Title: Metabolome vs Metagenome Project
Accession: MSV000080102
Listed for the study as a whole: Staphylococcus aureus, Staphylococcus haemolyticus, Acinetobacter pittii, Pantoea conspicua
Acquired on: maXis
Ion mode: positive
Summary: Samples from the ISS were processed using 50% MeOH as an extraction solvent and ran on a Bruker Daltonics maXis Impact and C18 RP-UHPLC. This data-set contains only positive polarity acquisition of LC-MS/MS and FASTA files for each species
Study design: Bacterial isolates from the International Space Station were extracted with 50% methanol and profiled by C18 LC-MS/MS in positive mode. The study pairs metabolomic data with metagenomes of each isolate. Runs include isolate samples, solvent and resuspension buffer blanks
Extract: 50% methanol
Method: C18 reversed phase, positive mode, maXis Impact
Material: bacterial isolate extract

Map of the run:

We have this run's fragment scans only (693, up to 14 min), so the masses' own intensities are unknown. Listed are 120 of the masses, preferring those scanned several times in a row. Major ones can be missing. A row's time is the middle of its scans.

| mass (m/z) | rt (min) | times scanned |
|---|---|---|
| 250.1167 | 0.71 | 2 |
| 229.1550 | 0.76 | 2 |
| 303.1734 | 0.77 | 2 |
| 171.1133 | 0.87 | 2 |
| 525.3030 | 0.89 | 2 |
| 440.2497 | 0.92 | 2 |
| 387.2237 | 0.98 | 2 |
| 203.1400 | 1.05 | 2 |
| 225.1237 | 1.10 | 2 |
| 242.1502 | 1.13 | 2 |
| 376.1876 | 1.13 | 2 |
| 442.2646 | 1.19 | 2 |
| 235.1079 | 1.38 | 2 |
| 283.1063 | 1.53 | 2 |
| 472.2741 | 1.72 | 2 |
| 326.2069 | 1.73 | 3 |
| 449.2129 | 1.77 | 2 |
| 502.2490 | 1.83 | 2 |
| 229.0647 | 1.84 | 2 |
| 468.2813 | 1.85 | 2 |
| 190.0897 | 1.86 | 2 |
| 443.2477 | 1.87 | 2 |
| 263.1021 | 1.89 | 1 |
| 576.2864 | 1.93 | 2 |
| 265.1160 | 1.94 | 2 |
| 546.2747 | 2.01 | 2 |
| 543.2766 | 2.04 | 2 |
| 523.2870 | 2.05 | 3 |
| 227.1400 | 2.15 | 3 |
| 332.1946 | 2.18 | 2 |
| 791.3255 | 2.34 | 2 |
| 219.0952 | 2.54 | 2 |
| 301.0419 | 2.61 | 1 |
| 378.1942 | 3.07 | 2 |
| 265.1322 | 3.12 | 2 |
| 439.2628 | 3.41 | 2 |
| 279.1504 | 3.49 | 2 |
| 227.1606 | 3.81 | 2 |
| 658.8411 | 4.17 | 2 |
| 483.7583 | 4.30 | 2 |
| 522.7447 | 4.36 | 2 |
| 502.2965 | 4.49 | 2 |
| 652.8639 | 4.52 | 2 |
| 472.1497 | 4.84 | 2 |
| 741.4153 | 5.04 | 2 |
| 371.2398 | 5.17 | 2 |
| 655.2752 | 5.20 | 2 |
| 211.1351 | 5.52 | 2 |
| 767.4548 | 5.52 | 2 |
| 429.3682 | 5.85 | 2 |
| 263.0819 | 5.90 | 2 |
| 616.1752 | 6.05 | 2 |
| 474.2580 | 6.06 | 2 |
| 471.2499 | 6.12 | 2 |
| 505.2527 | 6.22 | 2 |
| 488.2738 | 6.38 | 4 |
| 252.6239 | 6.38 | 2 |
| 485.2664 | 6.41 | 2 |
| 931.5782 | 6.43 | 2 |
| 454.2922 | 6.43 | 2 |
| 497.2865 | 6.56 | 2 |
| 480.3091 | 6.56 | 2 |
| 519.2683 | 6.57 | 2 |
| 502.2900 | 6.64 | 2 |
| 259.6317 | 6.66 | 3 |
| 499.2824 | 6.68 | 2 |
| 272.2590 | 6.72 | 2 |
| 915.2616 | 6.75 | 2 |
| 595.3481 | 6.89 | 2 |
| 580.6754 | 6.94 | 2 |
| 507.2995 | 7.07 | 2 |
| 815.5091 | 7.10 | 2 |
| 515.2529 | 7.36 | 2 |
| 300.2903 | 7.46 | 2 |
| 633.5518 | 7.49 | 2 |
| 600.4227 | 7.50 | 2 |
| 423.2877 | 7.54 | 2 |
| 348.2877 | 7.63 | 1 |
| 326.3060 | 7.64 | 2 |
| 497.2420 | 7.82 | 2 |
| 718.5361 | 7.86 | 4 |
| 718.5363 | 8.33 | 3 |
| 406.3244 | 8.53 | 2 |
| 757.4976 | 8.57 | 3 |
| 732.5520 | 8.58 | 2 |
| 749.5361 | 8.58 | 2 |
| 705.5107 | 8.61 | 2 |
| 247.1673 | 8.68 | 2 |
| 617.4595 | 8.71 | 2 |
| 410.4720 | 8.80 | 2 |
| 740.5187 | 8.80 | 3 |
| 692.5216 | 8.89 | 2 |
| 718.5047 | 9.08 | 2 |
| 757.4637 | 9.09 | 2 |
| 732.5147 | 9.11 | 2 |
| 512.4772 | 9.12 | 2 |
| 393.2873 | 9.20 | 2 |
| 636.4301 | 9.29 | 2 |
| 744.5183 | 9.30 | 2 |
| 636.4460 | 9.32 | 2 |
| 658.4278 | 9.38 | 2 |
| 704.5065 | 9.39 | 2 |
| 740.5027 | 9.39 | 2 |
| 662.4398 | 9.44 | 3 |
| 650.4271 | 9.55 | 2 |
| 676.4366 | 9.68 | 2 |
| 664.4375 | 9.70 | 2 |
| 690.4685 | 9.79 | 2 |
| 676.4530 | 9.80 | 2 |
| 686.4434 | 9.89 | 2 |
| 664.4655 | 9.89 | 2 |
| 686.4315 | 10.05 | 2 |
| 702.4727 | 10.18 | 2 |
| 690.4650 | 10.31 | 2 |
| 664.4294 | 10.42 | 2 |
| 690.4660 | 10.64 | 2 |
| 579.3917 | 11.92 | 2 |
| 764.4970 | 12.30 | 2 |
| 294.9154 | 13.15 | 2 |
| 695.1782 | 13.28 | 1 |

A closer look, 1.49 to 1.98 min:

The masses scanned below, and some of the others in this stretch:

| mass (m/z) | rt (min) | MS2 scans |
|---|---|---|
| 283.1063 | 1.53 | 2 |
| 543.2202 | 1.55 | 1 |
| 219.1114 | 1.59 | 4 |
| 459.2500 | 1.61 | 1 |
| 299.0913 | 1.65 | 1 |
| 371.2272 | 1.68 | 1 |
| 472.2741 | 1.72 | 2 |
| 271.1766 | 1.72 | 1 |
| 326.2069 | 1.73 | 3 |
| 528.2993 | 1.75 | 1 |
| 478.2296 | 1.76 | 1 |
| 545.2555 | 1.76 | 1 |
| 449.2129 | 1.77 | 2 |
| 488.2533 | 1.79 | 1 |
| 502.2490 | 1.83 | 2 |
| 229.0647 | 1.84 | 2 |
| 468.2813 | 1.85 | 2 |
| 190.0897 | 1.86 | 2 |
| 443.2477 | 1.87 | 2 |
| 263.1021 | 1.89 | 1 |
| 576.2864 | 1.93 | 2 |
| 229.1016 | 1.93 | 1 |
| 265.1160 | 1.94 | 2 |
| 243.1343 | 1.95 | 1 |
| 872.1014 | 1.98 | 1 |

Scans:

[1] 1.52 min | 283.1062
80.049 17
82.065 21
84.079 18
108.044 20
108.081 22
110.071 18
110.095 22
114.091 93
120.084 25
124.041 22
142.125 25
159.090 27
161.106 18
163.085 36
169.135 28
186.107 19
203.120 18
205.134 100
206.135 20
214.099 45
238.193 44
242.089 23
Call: Ion formula probably C14H16N2NaO3+. This ion alone may not settle the call.

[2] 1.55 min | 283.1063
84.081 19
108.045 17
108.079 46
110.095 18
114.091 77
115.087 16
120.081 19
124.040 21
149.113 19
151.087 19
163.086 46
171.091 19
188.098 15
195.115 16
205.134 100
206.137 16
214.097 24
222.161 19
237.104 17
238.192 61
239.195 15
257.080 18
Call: Fragments with one fitting formula: 171.091 C11H11N2+, 124.040 C6H6NO2+, 120.081 C8H10N+, 115.087 C5H11N2O+, 108.045 C6H6NO+, 84.081 C5H10N+. Possible markers: 120.081 (phenylalanine immonium), 84.081 (lysine or pipecolate immonium).

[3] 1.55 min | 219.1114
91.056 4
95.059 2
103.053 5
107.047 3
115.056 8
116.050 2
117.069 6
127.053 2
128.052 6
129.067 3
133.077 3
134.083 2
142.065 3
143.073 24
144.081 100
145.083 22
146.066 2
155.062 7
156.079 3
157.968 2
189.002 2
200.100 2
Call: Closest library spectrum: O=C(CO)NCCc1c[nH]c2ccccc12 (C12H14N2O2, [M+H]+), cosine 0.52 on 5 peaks; too weak to name it. Fragments with one fitting formula: 144.081 C10H10N+, 117.069 C9H9+.

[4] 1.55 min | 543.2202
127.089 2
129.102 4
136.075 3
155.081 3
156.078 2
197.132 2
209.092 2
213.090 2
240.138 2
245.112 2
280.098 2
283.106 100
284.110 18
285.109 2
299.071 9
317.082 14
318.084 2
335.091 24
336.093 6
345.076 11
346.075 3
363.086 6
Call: The ion is C28H32N4NaO6+. (p = 0.98). Class: Carboxylic acids and derivatives.
Assigned peaks: 363.086 = C21H15O6+ | 345.076 = C21H13O5+ | 317.082 = C20H13O4+ | 299.071 = C20H11O3+

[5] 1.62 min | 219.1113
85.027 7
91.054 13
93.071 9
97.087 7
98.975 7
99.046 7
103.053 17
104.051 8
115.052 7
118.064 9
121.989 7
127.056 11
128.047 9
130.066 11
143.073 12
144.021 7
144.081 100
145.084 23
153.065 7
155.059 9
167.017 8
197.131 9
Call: Fragments with one fitting formula: 144.081 C10H10N+, 118.064 C8H8N+, 91.054 C7H7+.

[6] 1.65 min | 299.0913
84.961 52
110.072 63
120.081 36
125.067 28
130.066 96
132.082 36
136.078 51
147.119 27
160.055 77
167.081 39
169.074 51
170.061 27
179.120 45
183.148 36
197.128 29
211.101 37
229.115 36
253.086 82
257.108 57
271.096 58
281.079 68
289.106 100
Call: Precursor loses CO to 271.096, CH2O2 to 253.086. Fragments with one fitting formula: 130.066 C9H8N+, 120.081 C8H10N+. Possible markers: 130.066 (indole methylene), 120.081 (phenylalanine immonium).

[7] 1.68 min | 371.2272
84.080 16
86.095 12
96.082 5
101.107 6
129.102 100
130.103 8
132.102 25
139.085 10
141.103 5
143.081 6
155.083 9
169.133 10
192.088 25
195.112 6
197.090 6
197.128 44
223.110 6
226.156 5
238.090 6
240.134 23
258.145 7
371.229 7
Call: Ion formula probably C17H31N4O5+. The call may need more than this one scan. (p = 0.60).
Assigned peaks: 371.229 = precursor | 258.145 = C11H20N3O4+ | 240.134 = C11H18N3O3+ | 197.128 = C10H17N2O2+ | 195.112 = C10H15N2O2+ | 192.088 = C10H12N2O2+• | 169.133 = C9H17N2O+ | 143.081 = C6H11N2O2+ | 141.103 = C7H13N2O+ | 132.102 = C6H14NO2+ | 129.102 = C6H13N2O+ | 101.107 = C5H13N2+ | 84.080 = C5H10N+

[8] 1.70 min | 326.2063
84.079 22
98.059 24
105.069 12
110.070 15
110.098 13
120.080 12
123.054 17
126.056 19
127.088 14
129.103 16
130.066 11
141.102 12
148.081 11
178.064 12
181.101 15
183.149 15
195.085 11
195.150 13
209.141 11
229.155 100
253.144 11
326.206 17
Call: Likely formula C16H27N3O4 ([M+H]+, ion C16H28N3O4+). A better scan would help confirm this. (p = 0.73).
Structure candidates for C16H27N3O4 [M+H]+, most likely first: Pro-Pro-Ile, CCC(C)C(NC(=O)C1CCCN1C(=O)C1CCCN1)C(=O)O, p=14% | Pro-Pro-Leu, CC(C)CC(NC(=O)C1CCCN1C(=O)C1CCCN1)C(=O)O, p=13% | CC(C)C(NC(=O)C1CCN(C(=O)C2CCCN2)CC1)C(=O)O, p=5% | not listed, p=68%
Assigned peaks: 326.206 = precursor | 253.144 = C14H21O4+ | 229.155 = C11H21N2O3+ | 209.141 = C12H19NO2+• | 195.150 = C11H19N2O+ | 183.149 = C10H19N2O+ | 181.101 = C14H13+ | 178.064 = C13H8N+ | 141.102 = C7H13N2O+ | 130.066 = C9H8N+ | 129.103 = C6H13N2O+ | 126.056 = C6H8NO2+ | 120.080 = C8H10N+ | 105.069 = C8H9+ | 98.059 = C5H8NO+

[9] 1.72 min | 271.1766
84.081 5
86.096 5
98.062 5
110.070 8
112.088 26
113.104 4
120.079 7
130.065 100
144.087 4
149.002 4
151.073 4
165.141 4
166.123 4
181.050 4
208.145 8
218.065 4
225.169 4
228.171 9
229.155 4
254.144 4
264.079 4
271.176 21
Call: Tentative formulas, best first: C12H23N4O3+ 0.65. The first would be C12H22N4O3 as [M+H]+. If C12H23N4O3+: fragment formulas: 229.155 C11H21N2O3+, 228.171 C11H22N3O2+, 208.145 C11H18N3O+, 130.065 C9H8N+, 110.070 C5H8N3+, 86.096 C5H12N+, 84.081 C5H10N+.

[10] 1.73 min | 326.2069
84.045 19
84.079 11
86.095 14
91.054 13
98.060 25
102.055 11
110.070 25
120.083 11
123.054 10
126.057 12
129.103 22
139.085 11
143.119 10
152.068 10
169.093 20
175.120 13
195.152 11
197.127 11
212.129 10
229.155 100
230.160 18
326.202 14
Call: Likely formula C16H27N3O4 ([M+H]+, ion C16H28N3O4+). A better scan would help confirm this. (p = 0.78).
Structure candidates for C16H27N3O4 [M+H]+, most likely first: Pro-Pro-Ile, CCC(C)C(NC(=O)C1CCCN1C(=O)C1CCCN1)C(=O)O, p=15% | Pro-Pro-Leu, CC(C)CC(NC(=O)C1CCCN1C(=O)C1CCCN1)C(=O)O, p=14% | CC(C)C(NC(=O)C1CCN(C(=O)C2CCCN2)CC1)C(=O)O, p=6% | not listed, p=65%
Assigned peaks: 229.155 = C11H21N2O3+ | 212.129 = C11H18NO3+ | 143.119 = C7H15N2O+ | 102.055 = C4H8NO2+ | 98.060 = C5H8NO+ | 91.054 = C7H7+ | 86.095 = C5H12N+ | 84.045 = C4H6NO+

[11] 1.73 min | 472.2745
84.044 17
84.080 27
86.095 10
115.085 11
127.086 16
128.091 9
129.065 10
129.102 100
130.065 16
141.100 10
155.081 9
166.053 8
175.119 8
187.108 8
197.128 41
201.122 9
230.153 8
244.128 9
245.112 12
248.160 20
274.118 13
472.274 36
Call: Fragments with one fitting formula: 130.065 C9H8N+, 129.102 C6H13N2O+, 129.065 C5H9N2O2+, 86.095 C5H12N+, 84.080 C5H10N+, 84.044 C4H6NO+. Possible markers: 130.065 (indole methylene), 84.080 (lysine or pipecolate immonium), 84.044 (glutamate or glutamine fragment).

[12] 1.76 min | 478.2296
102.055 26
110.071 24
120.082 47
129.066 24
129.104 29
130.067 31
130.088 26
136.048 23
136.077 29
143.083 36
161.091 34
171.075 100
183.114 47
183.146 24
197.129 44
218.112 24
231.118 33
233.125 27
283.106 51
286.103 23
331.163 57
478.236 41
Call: Fragments with one fitting formula: 161.091 C6H13N2O3+, 110.071 C5H8N3+, 102.055 C4H8NO2+. Possible markers: 110.071 (histidine immonium).

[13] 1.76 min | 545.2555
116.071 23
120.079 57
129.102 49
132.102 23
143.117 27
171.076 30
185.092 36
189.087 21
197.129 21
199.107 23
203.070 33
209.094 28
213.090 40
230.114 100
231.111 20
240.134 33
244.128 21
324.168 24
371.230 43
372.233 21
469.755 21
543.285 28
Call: Fragments with one fitting formula: 171.076 C7H11N2O3+, 116.071 C5H10NO2+.

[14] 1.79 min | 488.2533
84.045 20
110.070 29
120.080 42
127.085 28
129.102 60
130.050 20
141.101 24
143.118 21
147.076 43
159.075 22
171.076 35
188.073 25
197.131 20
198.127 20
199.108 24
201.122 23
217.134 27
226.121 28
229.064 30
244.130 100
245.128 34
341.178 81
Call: Fragments with one fitting formula: 159.075 C6H11N2O3+, 147.076 C5H11N2O3+, 130.050 C5H8NO3+, 120.080 C8H10N+, 84.045 C4H6NO+. Possible markers: 120.080 (phenylalanine immonium), 84.045 (glutamate or glutamine fragment).

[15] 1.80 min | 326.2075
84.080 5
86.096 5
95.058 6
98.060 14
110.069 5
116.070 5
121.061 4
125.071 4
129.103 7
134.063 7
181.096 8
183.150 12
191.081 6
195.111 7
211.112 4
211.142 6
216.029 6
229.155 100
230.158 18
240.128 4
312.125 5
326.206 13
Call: Likely formula C16H27N3O4 ([M+H]+, ion C16H28N3O4+). (p = 0.83).
Structure candidates for C16H27N3O4 [M+H]+, most likely first: Pro-Pro-Ile, CCC(C)C(NC(=O)C1CCCN1C(=O)C1CCCN1)C(=O)O, p=21% | CC(C)C(NC(=O)C1CCN(C(=O)C2CCCN2)CC1)C(=O)O, p=11% | Pro-Pro-Leu, CC(C)CC(NC(=O)C1CCCN1C(=O)C1CCCN1)C(=O)O, p=7% | Pro-Ile-Pro, CCC(C)C(NC(=O)C1CCCN1)C(=O)N1CCCC1C(=O)O, p=4% | not listed, p=57%
Assigned peaks: 326.206 = precursor | 229.155 = C11H21N2O3+ | 211.112 = C15H15O+ | 183.150 = C10H19N2O+ | 181.096 = C9H13N2O2+ | 125.071 = C6H9N2O+ | 121.061 = C3H9N2O3+ | 116.070 = C5H10NO2+ | 98.060 = C5H8NO+ | 86.096 = C5H12N+ | 84.080 = C5H10N+

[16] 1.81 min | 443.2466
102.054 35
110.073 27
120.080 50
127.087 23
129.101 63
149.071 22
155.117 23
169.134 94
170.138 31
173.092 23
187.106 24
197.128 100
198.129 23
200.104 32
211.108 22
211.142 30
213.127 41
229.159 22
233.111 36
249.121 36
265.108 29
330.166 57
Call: Fragments with one fitting formula: 169.134 C9H17N2O+, 127.087 C6H11N2O+, 120.080 C8H10N+. Possible markers: 120.080 (phenylalanine immonium).

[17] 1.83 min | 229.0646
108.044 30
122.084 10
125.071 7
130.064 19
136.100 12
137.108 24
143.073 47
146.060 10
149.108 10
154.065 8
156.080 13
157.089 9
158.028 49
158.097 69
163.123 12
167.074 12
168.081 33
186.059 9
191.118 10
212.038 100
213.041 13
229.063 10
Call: Likely formula C9H12N2O3S ([M+H]+, ion C9H13N2O3S+). (p = 0.79).
Assigned peaks: 229.063 = precursor | 212.038 = C9H10NO3S+ | 186.059 = C8H12NO2S+ | 158.028 = C6H8NO2S+ | 149.108 = C9H13N2+ | 146.060 = C9H8NO+ | 137.108 = C8H13N2+ | 136.100 = C8H12N2+• | 130.064 = C9H8N+ | 125.071 = C6H9N2O+ | 108.044 = C6H6NO+

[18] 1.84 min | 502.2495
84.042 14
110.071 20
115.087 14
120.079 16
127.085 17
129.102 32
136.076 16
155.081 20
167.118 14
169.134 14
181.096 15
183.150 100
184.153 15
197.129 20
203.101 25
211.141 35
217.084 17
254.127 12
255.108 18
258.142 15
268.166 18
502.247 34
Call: Fragments with one fitting formula: 169.134 C9H17N2O+, 167.118 C9H15N2O+, 115.087 C5H11N2O+, 110.071 C5H8N3+. Possible markers: 110.071 (histidine immonium).

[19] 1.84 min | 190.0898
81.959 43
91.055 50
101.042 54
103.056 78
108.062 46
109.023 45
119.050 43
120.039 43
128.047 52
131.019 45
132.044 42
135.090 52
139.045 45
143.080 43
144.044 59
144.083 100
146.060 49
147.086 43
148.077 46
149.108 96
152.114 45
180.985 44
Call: Ion formula probably C8H16NO2S+. Much of the strong signal is not assigned to this ion.

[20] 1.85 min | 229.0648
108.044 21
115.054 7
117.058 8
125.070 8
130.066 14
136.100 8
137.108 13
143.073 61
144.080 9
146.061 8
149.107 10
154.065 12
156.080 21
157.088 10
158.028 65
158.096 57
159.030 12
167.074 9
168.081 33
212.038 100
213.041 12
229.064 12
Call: Likely formula C9H12N2O3S ([M+H]+, ion C9H13N2O3S+). (p = 0.80).
Assigned peaks: 229.064 = precursor | 212.038 = C9H10NO3S+ | 158.028 = C6H8NO2S+ | 149.107 = C9H13N2+ | 146.061 = C9H8NO+ | 137.108 = C8H13N2+ | 130.066 = C9H8N+ | 125.070 = C6H9N2O+ | 115.054 = C9H7+ | 108.044 = C6H6NO+

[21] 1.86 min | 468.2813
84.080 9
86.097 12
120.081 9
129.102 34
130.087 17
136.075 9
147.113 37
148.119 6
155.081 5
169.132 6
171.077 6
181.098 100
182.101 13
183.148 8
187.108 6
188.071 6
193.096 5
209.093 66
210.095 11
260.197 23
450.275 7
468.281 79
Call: Likely formula C22H37N5O6 ([M+H]+, ion C22H38N5O6+). (p = 0.87).
Structure candidates for C22H37N5O6 [M+H]+, most likely first: CC(C)CC(NC(=O)C1CCCN1C(=O)C1CCC(=O)N1)C(=O)NC(CCCCN)C(=O)O (in silico), p=13% | CCC(C)C(NC(=O)C1CCCN1C(=O)C1CCC(=O)N1)C(=O)NC(CCCCN)C(=O)O (in silico), p=5% | not listed, p=82%
Assigned peaks: 468.281 = precursor | 260.197 = C12H26N3O3+ | 209.093 = C10H13N2O3+ | 193.096 = C10H13N2O2+ | 188.071 = C11H10NO2+ | 187.108 = C8H15N2O3+ | 183.148 = C10H19N2O+ | 181.098 = C9H13N2O2+ | 171.077 = C7H11N2O3+ | 155.081 = C7H11N2O2+ | 147.113 = C6H15N2O2+ | 136.075 = C8H10NO+ | 130.087 = C6H12NO2+ | 129.102 = C6H13N2O+ | 120.081 = C8H10N+ | 86.097 = C5H12N+ | 84.080 = C5H10N+

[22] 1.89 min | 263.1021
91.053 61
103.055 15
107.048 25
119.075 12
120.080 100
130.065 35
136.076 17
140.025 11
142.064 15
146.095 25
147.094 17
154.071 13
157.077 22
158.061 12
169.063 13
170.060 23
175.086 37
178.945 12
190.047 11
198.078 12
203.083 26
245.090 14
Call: Ion formula probably C13H15N2O4+. (p = 0.86). Class: Carboxylic acids and derivatives.
Structure candidates, most likely first: Asp-Phe, NC(CC(=O)O)C(=O)NC(Cc1ccccc1)C(=O)O as [M+H-H2O]+, p=26% | O=C(O)CC1NC(=O)C(Cc2ccccc2)NC1=O as [M+H]+, p=9% | not listed, p=65%
Assigned peaks: 245.090 = C13H13N2O3+ | 198.078 = C12H10N2O+• | 175.086 = C10H11N2O+ | 170.060 = C11H8NO+ | 142.064 = C10H8N+ | 136.076 = C8H10NO+ | 130.065 = C9H8N+ | 120.080 = C8H10N+ | 107.048 = C7H7O+ | 103.055 = C8H7+

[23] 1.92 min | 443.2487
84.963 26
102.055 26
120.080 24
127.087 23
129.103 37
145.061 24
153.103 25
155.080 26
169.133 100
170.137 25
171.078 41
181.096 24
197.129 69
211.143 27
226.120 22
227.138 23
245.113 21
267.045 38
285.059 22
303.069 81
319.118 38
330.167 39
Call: Fragments with one fitting formula: 153.103 C8H13N2O+, 129.103 C6H13N2O+, 127.087 C6H11N2O+, 120.080 C8H10N+, 102.055 C4H8NO2+. Possible markers: 120.080 (phenylalanine immonium).

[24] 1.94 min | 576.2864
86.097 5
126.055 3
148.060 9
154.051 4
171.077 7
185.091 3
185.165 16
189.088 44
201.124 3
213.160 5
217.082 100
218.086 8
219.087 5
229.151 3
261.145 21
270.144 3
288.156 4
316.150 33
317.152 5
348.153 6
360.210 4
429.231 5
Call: Likely formula C24H41N5O11 ([M+H]+, ion C24H42N5O11+). (p = 0.76).
Structure candidates for C24H41N5O11 [M+H]+, most likely first: CC(C)CC(NC(=O)C(NC(=O)C(NC(=O)C(N)CC(=O)O)C(C)O)C(C)C)C(=O)NC(CCC(=O)O)C(=O)O, p=18% | not listed, p=82%
Assigned peaks: 429.231 = C18H37O11+ | 360.210 = C11H30N5O8+ | 316.150 = C13H22N3O6+ | 288.156 = C12H22N3O5+ | 261.145 = C11H21N2O5+ | 217.082 = C8H13N2O5+ | 213.160 = C11H21N2O2+ | 189.088 = C7H13N2O4+ | 185.165 = C10H21N2O+ | 171.077 = C7H11N2O3+ | 148.060 = C5H10NO4+ | 86.097 = C5H12N+

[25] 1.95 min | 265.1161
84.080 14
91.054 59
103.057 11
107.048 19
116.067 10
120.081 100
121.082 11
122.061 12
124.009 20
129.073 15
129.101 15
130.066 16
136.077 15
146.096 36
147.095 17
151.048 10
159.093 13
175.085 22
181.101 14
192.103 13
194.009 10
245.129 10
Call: The ion is C11H18N2NaO4+. This ion alone may not settle the call. (p = 0.91).
Assigned peaks: 175.085 = C8H12N2NaO+ | 151.048 = C5H8N2NaO2+ | 146.096 = C10H12N+ | 120.081 = C8H10N+ | 107.048 = C7H7O+ | 91.054 = C7H7+ | 84.080 = C5H10N+

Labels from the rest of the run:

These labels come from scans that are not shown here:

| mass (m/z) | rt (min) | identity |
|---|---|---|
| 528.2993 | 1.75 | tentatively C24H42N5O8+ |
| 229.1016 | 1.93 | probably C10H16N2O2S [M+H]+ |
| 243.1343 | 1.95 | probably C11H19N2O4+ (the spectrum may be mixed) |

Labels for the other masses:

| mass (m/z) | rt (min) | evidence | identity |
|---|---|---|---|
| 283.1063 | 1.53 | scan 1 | tentatively C14H16N2NaO3+ |
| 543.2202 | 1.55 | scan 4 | C28H32N4NaO6+ |
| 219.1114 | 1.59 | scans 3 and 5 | not assigned |
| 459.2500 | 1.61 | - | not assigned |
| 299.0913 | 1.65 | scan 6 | not assigned |
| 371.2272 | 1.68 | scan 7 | tentatively C17H31N4O5+ |
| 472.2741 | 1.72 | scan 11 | not assigned |
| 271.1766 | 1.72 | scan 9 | not assigned |
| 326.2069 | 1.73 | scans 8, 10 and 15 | probably C16H27N3O4 [M+H]+ |
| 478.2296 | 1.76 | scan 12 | not assigned |
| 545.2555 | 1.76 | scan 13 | not assigned |
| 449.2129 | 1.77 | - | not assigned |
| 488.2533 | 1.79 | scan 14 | not assigned |
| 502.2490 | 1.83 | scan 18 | not assigned |
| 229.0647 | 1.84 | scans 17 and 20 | probably C9H12N2O3S [M+H]+ |
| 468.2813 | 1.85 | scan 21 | probably C22H37N5O6 [M+H]+ |
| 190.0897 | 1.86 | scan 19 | tentatively C8H16NO2S+ (the spectrum may be mixed) |
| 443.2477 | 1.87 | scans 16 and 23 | not assigned |
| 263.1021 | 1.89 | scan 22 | tentatively C13H15N2O4+ |
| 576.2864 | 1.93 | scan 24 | probably C24H41N5O11 [M+H]+ |
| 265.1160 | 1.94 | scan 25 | probably C11H18N2NaO4+ |
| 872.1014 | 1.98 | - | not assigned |